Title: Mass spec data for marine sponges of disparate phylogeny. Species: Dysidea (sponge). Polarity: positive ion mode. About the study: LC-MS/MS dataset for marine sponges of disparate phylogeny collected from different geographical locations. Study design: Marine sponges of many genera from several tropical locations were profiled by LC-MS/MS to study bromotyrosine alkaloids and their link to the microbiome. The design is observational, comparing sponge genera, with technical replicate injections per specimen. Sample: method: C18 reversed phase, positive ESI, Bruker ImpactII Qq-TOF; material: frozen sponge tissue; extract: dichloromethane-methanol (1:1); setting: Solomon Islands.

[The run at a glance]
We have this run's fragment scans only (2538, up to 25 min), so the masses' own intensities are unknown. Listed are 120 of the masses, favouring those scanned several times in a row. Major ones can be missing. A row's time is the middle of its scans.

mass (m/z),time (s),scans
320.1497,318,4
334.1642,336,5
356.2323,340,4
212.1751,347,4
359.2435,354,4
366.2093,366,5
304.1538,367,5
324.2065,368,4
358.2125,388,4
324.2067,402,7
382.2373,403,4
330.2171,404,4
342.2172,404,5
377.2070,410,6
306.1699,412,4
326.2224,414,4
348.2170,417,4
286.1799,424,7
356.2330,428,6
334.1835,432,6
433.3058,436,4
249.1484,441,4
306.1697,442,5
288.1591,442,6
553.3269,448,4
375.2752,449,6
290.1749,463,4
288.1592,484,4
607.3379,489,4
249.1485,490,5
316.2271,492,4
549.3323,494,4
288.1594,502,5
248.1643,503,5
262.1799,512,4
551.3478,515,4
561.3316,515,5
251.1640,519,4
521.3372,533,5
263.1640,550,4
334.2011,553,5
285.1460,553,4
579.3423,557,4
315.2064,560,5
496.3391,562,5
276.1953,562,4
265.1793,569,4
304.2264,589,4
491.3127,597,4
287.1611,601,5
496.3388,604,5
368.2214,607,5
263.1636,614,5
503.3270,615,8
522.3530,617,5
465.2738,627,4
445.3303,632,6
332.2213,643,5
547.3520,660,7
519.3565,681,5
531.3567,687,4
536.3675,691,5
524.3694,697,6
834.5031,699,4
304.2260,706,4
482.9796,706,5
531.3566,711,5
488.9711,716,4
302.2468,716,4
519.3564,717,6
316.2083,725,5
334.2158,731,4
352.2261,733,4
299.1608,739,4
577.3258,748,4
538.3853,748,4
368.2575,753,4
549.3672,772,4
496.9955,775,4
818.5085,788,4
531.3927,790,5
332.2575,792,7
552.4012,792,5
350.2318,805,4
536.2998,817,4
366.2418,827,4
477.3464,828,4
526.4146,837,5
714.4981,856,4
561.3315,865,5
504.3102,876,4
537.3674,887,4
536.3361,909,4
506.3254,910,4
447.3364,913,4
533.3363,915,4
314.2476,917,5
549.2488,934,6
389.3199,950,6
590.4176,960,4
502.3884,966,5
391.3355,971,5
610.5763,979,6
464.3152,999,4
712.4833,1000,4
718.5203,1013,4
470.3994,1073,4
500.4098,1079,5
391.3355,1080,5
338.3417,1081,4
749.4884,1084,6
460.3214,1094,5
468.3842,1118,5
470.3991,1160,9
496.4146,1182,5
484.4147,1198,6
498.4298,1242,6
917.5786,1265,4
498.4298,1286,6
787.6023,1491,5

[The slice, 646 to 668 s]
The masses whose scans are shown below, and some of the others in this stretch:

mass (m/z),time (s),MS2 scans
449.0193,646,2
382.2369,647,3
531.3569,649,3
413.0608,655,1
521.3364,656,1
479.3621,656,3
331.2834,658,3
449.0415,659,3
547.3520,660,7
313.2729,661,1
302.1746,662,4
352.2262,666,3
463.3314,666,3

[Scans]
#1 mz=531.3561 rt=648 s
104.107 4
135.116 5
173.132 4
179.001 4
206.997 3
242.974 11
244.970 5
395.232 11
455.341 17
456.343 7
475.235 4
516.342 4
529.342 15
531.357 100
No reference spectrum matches. Formula candidates: C26H51N4O5S+ 0.11. By mass alone: 173.132 C13H17+, 104.107 C5H14NO+. Possible markers: 104.107 (choline).

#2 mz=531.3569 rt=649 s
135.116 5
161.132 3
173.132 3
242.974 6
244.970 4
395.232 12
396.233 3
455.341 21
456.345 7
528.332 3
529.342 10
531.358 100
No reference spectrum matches. No confident formula. By mass alone: 173.132 C13H17+, 161.132 C12H17+.

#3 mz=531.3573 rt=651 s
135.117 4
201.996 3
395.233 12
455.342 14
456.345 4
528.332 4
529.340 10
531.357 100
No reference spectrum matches. Formula candidates: C34H47N2O3+ 0.60. The first would be C34H46N2O3 as [M+H]+. If C34H47N2O3+: assigned ions: 455.342 C32H43N2+, 395.233 C24H31N2O3+.

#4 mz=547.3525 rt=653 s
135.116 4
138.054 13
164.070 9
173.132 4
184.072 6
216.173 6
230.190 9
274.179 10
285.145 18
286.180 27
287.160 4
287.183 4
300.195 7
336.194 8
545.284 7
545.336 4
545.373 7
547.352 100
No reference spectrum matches. No confident formula. By mass alone: 173.132 C13H17+.

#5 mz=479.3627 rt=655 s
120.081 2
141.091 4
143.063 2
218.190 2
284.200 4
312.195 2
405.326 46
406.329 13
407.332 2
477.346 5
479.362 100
Best ion formula, uncertain: C31H47N2O2+.
Annotated peaks: 120.081 = C8H10N+; 141.091 = C8H13O2+; 284.200 = C19H26NO+; 312.195 = C20H26NO2+; 405.326 = C28H41N2+; 479.362 = precursor

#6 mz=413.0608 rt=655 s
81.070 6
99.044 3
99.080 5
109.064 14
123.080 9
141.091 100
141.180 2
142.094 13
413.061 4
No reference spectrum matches. Formula candidates: C19H13N2O9+ 0.49. By mass alone: 99.080 C6H11O+, 81.070 C6H9+.

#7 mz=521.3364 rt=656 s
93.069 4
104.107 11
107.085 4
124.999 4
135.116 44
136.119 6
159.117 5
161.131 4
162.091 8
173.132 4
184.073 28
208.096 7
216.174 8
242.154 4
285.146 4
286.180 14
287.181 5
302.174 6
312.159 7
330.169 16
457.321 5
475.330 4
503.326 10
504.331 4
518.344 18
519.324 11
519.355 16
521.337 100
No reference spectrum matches. No confident formula. Losses from the precursor: H2O to 503.326, CH2O2 + H2O to 457.321. By mass alone: 173.132 C13H17+, 159.117 C12H15+, 107.085 C8H11+, 104.107 C5H14NO+, 93.069 C7H9+. Possible markers: 104.107 (choline).

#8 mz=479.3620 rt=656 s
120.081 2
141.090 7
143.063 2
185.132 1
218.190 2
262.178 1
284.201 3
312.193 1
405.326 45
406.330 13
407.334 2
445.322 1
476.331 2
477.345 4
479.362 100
Best ion formula, uncertain: C31H47N2O2+.
Annotated peaks: 141.090 = C8H13O2+; 284.201 = C19H26NO+; 405.326 = C28H41N2+; 479.362 = precursor

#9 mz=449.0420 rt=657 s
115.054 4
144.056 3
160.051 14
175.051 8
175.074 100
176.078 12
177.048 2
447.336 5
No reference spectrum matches. Formula candidates: C23H14FN2O3S2+ 0.20.

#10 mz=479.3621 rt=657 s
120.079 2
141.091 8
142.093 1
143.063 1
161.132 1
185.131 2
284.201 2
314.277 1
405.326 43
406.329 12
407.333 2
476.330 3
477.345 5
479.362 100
Best ion formula, uncertain: C31H47N2O2+.
Annotated peaks: 141.091 = C8H13O2+; 284.201 = C19H26NO+; 405.326 = C28H41N2+; 479.362 = precursor

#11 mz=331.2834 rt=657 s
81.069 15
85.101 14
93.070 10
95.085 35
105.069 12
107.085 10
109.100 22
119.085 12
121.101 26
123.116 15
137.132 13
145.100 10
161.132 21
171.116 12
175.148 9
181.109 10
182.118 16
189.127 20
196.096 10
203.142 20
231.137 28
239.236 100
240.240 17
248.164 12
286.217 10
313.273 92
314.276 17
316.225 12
A weak lead: MG 16:0, C19H38O4, [M+H]+.
Annotated peaks: 81.069 = C6H9+; 85.101 = C6H13+; 93.070 = C7H9+; 95.085 = C7H11+; 105.069 = C8H9+; 107.085 = C8H11+; 109.100 = C8H13+; 119.085 = C9H11+; 123.116 = C9H15+; 137.132 = C10H17+; 145.100 = C11H13+; 161.132 = C12H17+; 175.148 = C13H19+; 239.236 = C16H31O+; 313.273 = C19H37O3+

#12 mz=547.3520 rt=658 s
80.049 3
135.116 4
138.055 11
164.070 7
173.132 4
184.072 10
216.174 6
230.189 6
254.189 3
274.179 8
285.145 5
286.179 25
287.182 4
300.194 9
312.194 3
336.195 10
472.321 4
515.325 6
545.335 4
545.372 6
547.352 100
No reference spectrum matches. No confident formula. Losses from the precursor: CH4O to 515.325, C2H5NO2 to 472.321. By mass alone: 173.132 C13H17+, 138.055 C7H8NO2+, 80.049 C5H6N+.

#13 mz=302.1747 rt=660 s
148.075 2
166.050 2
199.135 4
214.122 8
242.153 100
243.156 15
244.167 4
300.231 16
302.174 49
C18H24NO3+; most likely C18H23NO3 as [M+H]+. No structure assigned.
Annotated peaks: 214.122 = C14H16NO+; 242.153 = C16H20NO+; 302.174 = precursor

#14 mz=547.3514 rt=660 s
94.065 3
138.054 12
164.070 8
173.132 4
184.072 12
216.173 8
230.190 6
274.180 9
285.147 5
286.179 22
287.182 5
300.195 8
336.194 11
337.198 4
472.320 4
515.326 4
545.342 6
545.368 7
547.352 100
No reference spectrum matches. No confident formula. Losses from the precursor: CH4O to 515.326, C2H5NO2 to 472.320. By mass alone: 173.132 C13H17+, 94.065 C6H8N+.

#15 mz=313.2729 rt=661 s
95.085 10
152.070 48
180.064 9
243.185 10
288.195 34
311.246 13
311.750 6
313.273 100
Composition C19H37O3+; not identified further. This ion alone may not settle the call.

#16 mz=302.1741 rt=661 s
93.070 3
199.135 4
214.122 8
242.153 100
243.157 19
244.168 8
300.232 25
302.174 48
C18H24NO3+; most likely C18H23NO3 as [M+H]+. No structure assigned.
Annotated peaks: 214.122 = C14H16NO+; 242.153 = C16H20NO+; 244.168 = C16H22NO+; 302.174 = precursor

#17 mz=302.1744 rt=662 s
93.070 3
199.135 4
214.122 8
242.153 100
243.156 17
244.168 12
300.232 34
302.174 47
C18H24NO3+; most likely C18H23NO3 as [M+H]+. No structure assigned.
Annotated peaks: 214.122 = C14H16NO+; 242.153 = C16H20NO+; 302.174 = precursor

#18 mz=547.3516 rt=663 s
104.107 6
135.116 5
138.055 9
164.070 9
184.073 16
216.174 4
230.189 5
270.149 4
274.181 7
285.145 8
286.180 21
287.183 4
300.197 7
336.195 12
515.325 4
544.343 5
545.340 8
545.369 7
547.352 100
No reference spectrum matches. No confident formula. Losses from the precursor: CH4O to 515.325. By mass alone: 138.055 C7H8NO2+, 104.107 C5H14NO+. Possible markers: 104.107 (choline).

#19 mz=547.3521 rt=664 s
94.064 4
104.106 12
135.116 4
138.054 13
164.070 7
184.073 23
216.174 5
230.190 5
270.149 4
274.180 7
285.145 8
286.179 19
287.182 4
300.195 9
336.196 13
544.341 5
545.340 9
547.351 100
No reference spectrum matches. No confident formula. By mass alone: 104.106 C5H14NO+, 94.064 C6H8N+. Possible markers: 104.106 (choline).

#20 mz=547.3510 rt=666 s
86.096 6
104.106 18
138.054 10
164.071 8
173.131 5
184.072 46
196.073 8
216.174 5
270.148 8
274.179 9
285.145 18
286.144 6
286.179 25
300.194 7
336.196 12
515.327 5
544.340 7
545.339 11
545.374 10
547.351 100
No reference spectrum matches. No confident formula. Losses from the precursor: CH4O to 515.327. By mass alone: 173.131 C13H17+, 104.106 C5H14NO+, 86.096 C5H12N+. Possible markers: 104.106 (choline).

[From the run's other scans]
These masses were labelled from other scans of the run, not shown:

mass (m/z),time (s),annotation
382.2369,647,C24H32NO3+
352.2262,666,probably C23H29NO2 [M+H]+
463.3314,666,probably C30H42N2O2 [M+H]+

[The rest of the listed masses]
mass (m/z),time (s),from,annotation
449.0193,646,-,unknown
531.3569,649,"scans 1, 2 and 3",unknown
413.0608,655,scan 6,unknown
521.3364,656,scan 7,unknown
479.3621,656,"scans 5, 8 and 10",tentatively C31H47N2O2+
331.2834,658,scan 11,"tentatively MG 16:0, C19H38O4 [M+H]+"
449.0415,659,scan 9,unknown
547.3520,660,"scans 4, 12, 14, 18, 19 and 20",unknown
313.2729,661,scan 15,probably C19H37O3+
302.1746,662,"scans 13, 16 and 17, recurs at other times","probably C18H23NO3 [M+H]+ (perhaps background, or a peak's tail)"